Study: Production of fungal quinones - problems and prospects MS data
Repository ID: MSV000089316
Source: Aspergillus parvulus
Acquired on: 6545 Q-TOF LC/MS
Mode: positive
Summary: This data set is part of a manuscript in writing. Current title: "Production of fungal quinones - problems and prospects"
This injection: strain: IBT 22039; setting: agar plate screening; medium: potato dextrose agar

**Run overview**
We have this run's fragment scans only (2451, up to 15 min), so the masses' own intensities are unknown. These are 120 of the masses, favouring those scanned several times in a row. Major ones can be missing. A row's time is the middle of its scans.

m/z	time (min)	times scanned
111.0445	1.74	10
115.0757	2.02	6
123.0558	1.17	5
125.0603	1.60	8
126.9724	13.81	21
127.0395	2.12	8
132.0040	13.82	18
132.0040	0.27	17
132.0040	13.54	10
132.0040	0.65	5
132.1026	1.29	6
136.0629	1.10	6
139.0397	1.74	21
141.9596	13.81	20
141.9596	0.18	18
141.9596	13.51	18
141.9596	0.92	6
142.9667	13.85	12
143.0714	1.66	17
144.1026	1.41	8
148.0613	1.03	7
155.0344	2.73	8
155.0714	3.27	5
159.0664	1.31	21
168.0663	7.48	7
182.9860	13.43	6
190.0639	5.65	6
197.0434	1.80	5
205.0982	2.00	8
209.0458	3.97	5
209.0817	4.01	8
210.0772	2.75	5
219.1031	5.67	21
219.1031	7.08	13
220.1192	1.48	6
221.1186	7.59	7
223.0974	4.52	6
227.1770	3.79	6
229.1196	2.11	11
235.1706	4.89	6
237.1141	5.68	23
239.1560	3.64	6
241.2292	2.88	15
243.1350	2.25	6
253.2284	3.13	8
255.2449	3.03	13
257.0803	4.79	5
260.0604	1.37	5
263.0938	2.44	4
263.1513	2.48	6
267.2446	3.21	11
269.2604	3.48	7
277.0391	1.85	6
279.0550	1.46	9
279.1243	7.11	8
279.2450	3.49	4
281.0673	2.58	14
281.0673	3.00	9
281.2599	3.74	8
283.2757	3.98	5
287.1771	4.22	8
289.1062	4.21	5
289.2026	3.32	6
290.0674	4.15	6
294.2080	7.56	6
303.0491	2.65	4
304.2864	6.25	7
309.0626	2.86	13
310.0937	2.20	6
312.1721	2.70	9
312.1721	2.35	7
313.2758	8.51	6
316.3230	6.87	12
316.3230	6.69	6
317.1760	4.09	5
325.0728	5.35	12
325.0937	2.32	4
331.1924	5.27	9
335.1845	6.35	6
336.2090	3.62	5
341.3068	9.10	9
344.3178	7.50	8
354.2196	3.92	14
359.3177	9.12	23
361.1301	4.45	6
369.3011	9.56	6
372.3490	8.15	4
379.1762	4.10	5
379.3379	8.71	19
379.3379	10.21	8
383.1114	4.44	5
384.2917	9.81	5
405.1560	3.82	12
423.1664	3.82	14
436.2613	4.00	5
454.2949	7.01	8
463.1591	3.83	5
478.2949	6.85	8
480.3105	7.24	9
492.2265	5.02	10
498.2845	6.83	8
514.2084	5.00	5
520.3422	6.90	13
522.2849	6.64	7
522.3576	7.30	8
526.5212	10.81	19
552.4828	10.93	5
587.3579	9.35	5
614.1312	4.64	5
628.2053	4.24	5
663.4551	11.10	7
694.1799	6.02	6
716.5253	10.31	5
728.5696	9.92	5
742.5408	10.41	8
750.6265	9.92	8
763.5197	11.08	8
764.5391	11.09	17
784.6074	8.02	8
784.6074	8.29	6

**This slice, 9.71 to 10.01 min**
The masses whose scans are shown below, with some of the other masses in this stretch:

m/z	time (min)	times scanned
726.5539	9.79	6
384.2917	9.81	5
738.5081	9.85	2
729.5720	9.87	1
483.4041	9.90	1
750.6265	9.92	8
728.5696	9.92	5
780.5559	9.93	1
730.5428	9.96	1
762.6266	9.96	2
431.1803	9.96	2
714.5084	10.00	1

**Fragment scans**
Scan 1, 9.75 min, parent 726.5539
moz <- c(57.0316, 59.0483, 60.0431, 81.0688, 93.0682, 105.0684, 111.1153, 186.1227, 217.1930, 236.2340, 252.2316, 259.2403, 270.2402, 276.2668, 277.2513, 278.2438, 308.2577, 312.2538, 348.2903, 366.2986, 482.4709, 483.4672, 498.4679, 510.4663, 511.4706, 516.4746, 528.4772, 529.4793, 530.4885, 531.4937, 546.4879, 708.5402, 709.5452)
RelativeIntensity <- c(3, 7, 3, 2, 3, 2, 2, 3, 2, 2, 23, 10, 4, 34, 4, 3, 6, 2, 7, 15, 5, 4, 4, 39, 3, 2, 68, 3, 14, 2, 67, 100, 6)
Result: Probably HexCer 35:3;O3, C41H75NO9, as [M+H]+. (p = 0.88).
Peaks: 59.0483 C3H7O+; 252.2316 C16H30NO+; 259.2403 C19H31+; 276.2668 C19H34N+; 277.2513 C19H33O+; 308.2577 C19H34NO2+; 366.2986 C22H40NO3+; 482.4709 C34H60N+; 530.4885 C35H64NO2+ (C6H12O7 lost); 708.5402 C41H74NO8+ (H2O lost)

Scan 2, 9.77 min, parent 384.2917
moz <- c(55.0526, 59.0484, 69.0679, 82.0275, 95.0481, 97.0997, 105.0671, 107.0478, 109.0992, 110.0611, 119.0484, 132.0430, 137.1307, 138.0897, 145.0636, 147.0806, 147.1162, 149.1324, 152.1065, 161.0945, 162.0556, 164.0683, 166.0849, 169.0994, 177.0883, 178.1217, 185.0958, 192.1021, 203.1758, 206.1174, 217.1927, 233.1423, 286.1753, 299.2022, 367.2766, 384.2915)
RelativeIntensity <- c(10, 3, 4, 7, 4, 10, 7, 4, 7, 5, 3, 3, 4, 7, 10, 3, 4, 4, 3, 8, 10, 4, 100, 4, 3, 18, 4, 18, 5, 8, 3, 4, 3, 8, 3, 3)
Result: Ion formula probably C25H38NO2+. (p = 0.89).
Peaks: 82.0275 C4H4NO+; 97.0997 C7H13+; 137.1307 C10H17+; 138.0897 C8H12NO+; 145.0636 C10H9O+; 161.0945 C11H13O+; 166.0849 C9H12NO2+; 169.0994 C13H13+; 178.1217 C11H16NO+
Ranked candidates for C25H37NO2 [M+H]+: 14% mer-A 2026B, CC=C(C)C(C)C(C)C=C(C)C=CCC(C)=CCc1[nH]c(OC)cc(=O)c1C; 86% none of these

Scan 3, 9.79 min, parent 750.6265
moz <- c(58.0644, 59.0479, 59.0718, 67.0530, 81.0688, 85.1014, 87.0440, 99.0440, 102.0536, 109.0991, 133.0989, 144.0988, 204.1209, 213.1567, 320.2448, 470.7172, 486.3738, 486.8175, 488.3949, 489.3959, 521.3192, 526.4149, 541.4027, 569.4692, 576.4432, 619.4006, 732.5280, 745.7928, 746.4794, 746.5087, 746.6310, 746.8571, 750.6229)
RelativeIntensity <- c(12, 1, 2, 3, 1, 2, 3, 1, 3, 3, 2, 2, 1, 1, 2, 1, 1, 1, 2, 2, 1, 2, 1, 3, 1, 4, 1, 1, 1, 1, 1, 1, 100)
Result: Ion formula probably C45H84NO7+. (p = 0.55).
Peaks: 59.0479 C3H7O+; 67.0530 C5H7+; 81.0688 C6H9+; 85.1014 C6H13+; 87.0440 C4H7O2+; 99.0440 C5H7O2+; 204.1209 C9H18NO4+; 486.3738 C27H52NO6+; 541.4027 C31H57O7+; 750.6229 C45H84NO7+ (precursor)

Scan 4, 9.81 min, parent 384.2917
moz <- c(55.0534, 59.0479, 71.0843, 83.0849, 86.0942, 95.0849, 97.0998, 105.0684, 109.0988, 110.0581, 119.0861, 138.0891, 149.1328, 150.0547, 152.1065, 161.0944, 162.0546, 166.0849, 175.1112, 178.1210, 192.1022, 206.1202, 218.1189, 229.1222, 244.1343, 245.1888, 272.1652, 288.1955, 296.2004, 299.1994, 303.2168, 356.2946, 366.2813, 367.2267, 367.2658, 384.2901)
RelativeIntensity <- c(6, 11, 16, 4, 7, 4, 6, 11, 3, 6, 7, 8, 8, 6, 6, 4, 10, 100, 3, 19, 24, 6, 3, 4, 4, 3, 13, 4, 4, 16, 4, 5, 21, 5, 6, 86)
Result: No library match. Tentative formulas, best first: C25H38NO2+ 0.94. If right, neutral C25H37NO2, [M+H]+. Assuming C25H38NO2+: fragment formulas: 299.1994 C20H27O2+, 288.1955 C18H26NO2+, 178.1210 C11H16NO+, 166.0849 C9H12NO2+, 162.0546 C9H8NO2+, 152.1065 C9H14NO+, 150.0547 C8H8NO2+, 105.0684 C8H9+, 97.0998 C7H13+, 95.0849 C7H11+, 83.0849 C6H11+, 71.0843 C5H11+, 59.0479 C3H7O+, 55.0534 C4H7+.

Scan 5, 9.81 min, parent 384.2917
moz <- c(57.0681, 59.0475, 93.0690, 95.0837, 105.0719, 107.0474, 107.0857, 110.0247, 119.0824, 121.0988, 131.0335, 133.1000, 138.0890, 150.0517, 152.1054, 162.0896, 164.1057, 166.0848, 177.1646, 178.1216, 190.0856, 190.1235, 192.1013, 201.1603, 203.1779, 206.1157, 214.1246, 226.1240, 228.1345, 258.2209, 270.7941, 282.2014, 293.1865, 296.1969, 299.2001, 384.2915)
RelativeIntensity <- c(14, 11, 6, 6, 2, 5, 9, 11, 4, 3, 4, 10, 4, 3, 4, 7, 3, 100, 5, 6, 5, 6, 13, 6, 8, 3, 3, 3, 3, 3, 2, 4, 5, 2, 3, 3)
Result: The ion is C25H38NO2+. (p = 0.94).
Peaks: 93.0690 C7H9+; 107.0474 C7H7O+; 107.0857 C8H11+; 133.1000 C10H13+; 152.1054 C9H14NO+; 162.0896 C10H12NO+; 166.0848 C9H12NO2+; 178.1216 C11H16NO+; 190.0856 C11H12NO2+ (C14H26 lost); 192.1013 C11H14NO2+ (C14H24 lost); 203.1779 C15H23+ (C10H15NO2 lost)
Ranked candidates for C25H37NO2 [M+H]+: 14% mer-A 2026B, CC=C(C)C(C)C(C)C=C(C)C=CCC(C)=CCc1[nH]c(OC)cc(=O)c1C; 3% CC=C(C)C1C(C)=CC2(C)CCCCC2C1C(=O)C1=CC(CC(C)C)NC1=O (in silico); 83% none of these

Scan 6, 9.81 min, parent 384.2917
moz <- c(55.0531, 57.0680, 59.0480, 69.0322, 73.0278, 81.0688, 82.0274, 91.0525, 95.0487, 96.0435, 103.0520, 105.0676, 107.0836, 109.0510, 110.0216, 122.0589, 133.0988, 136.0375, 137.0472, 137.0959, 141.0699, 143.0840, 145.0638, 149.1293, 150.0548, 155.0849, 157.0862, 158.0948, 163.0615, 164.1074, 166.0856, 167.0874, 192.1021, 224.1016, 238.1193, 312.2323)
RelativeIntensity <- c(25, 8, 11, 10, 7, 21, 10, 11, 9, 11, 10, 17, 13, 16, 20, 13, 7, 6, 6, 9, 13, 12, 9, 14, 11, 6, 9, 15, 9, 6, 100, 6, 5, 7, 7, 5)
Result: Ion formula probably C25H38NO2+. (p = 0.56).
Peaks: 55.0531 C4H7+; 59.0480 C3H7O+; 69.0322 C4H5O+; 73.0278 C3H5O2+; 81.0688 C6H9+; 82.0274 C4H4NO+; 95.0487 C6H7O+; 96.0435 C5H6NO+; 109.0510 C6H7NO+•; 122.0589 C7H8NO+; 136.0375 C7H6NO2+; 137.0959 C9H13O+; 143.0840 C11H11+; 145.0638 C10H9O+; 150.0548 C8H8NO2+; 155.0849 C12H11+; 158.0948 C11H12N+; 166.0856 C9H12NO2+

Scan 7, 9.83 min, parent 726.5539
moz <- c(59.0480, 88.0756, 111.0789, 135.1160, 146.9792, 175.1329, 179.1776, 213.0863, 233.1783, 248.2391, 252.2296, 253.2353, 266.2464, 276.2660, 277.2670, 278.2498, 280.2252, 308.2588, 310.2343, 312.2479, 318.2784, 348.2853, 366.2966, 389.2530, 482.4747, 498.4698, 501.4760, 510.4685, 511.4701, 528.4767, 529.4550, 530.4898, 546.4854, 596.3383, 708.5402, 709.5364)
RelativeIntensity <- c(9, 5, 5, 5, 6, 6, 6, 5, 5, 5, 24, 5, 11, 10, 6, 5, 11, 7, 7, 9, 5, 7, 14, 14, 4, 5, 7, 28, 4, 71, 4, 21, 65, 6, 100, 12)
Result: Probably HexCer 35:3;O3, C41H75NO9, as [M+H]+. (p = 0.84).
Peaks: 59.0480 C3H7O+; 88.0756 C4H10NO+; 111.0789 C7H11O+; 135.1160 C10H15+; 179.1776 C13H23+; 252.2296 C16H30NO+; 266.2464 C17H32NO+; 276.2660 C19H34N+; 280.2252 C17H30NO2+; 310.2343 C18H32NO3+; 318.2784 C21H36NO+; 348.2853 C22H38NO2+; 366.2966 C22H40NO3+; 528.4767 C35H62NO2+ (C6H14O7 lost); 529.4550 C35H61O3+ (C6H15NO6 lost); 530.4898 C35H64NO2+ (C6H12O7 lost); 546.4854 C35H64NO3+ (C6H12O6 lost); 708.5402 C41H74NO8+ (H2O lost)

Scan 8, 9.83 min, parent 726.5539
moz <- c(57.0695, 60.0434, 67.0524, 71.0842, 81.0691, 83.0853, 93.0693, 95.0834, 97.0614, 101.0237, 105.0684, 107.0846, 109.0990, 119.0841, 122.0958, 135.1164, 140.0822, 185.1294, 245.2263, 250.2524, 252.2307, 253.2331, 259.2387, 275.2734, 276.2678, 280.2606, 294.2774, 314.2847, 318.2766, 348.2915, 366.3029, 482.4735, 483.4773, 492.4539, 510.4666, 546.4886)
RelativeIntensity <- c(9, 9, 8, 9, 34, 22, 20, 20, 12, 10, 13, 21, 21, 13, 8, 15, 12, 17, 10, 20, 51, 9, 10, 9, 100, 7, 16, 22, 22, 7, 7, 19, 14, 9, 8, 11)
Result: A weak lead: HexCer 35:3;O3, C41H75NO9, [M+H]+. (p = 0.51).
Peaks: 57.0695 C4H9+; 60.0434 C2H6NO+; 71.0842 C5H11+; 81.0691 C6H9+; 83.0853 C6H11+; 93.0693 C7H9+; 105.0684 C8H9+; 107.0846 C8H11+; 119.0841 C9H11+; 122.0958 C8H12N+; 135.1164 C10H15+; 250.2524 C17H32N+; 252.2307 C16H30NO+; 259.2387 C19H31+; 276.2678 C19H34N+; 280.2606 C18H34NO+; 294.2774 C19H36NO+; 318.2766 C21H36NO+; 483.4773 C34H61N+•

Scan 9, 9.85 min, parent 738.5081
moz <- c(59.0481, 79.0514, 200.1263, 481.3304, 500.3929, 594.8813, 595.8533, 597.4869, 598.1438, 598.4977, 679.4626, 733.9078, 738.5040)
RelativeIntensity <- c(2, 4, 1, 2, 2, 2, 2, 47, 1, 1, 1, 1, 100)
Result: Ion formula probably C39H74NNaO8P+.

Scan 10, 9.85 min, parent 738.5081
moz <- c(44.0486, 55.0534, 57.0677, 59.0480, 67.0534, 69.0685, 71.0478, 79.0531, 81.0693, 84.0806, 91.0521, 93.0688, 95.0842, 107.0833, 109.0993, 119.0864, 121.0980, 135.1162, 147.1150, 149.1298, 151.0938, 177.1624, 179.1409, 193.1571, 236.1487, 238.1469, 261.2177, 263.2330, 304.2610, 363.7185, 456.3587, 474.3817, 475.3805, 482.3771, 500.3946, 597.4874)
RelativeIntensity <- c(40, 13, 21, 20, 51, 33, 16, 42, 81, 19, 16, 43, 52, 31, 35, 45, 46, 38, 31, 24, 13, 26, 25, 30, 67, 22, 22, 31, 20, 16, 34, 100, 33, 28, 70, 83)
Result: Ion formula probably C39H74NNaO8P+. (p = 0.74). Likely class: Glycerophospholipids. A better scan would help confirm this.
Peaks: 44.0486 C2H6N+; 55.0534 C4H7+; 59.0480 C3H7O+; 67.0534 C5H7+; 69.0685 C5H9+; 71.0478 C4H7O+; 79.0531 C6H7+; 81.0693 C6H9+; 84.0806 C5H10N+; 93.0688 C7H9+; 95.0842 C7H11+; 135.1162 C10H15+; 147.1150 C11H15+; 177.1624 C13H21+; 179.1409 C12H19O+; 193.1571 C13H21O+; 236.1487 C10H22NO5+; 263.2330 C16H32NaO+; 304.2610 C20H34NO+; 456.3587 C26H51NO3P+; 482.3771 C26H53NNaO5+

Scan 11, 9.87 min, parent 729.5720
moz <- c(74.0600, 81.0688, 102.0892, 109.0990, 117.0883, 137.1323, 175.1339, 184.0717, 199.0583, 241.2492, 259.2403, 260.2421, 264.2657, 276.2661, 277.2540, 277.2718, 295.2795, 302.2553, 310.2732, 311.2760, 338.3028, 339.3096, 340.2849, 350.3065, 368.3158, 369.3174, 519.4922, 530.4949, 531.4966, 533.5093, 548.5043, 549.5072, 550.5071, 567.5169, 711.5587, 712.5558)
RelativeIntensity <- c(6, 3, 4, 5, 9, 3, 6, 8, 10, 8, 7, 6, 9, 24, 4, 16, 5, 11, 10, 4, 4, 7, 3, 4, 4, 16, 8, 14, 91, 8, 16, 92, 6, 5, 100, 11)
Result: Probably HexCer 35:2;O3, C41H77NO9, as [M+H]+. The selected precursor is its M+1 isotope peak. (p = 0.76)

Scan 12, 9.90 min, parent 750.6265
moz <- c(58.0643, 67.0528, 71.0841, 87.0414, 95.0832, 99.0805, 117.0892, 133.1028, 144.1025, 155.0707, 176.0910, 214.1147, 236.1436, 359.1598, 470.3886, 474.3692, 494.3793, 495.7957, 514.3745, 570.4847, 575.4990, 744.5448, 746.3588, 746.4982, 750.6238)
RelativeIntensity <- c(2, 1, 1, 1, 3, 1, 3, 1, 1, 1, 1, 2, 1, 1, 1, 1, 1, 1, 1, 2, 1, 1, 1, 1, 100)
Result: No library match. No confident formula. Fragments with one fitting formula: 99.0805 C6H11O+, 71.0841 C5H11+, 58.0643 C3H8N+.

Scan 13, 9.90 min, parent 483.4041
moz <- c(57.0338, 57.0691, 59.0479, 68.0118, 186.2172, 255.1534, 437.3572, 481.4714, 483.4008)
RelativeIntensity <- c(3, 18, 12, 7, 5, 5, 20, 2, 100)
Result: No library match. No confident formula. Mass differences fit C2H6O to 437.3572. Fragments with one fitting formula: 68.0118 C3H2NO+, 59.0479 C3H7O+, 57.0691 C4H9+, 57.0338 C3H5O+.

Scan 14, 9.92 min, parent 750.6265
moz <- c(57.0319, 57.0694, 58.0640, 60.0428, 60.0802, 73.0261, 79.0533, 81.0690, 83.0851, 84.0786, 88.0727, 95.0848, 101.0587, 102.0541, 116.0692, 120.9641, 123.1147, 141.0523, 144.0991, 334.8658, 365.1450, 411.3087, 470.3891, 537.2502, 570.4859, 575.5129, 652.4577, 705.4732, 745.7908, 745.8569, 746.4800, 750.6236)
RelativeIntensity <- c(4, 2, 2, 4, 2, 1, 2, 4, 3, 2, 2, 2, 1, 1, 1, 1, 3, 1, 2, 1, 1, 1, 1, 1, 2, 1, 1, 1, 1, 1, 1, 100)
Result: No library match. No confident formula. Fragments with one fitting formula: 116.0692 C5H10NO2+, 102.0541 C4H8NO2+, 95.0848 C7H11+, 83.0851 C6H11+, 81.0690 C6H9+, 79.0533 C6H7+, 60.0802 C3H10N+, 58.0640 C3H8N+, 57.0694 C4H9+.

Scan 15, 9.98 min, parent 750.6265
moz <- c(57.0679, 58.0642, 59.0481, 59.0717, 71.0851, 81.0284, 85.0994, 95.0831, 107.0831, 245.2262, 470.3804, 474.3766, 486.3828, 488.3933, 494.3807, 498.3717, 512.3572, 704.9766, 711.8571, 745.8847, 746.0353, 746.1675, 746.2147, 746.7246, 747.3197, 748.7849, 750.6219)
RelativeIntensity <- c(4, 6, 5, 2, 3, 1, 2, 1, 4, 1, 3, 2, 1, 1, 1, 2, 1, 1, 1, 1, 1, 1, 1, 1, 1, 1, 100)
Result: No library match. No confident formula. Fragments with one fitting formula: 71.0851 C5H11+, 59.0481 C3H7O+, 58.0642 C3H8N+.

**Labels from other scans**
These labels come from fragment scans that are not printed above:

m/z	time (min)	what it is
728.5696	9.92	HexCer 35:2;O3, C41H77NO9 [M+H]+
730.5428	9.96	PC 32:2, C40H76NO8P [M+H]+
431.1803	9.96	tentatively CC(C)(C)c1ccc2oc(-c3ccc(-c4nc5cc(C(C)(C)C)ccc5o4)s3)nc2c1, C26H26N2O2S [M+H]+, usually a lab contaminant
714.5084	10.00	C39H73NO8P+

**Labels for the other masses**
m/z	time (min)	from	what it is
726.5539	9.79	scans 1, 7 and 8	likely HexCer 35:3;O3, C41H75NO9 [M+H]+
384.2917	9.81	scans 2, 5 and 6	tentatively C25H38NO2+
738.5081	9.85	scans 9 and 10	tentatively C39H74NNaO8P+
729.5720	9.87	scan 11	perhaps an isotope peak of C41H78NO9+
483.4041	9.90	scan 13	unassigned
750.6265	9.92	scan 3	tentatively C45H84NO7+
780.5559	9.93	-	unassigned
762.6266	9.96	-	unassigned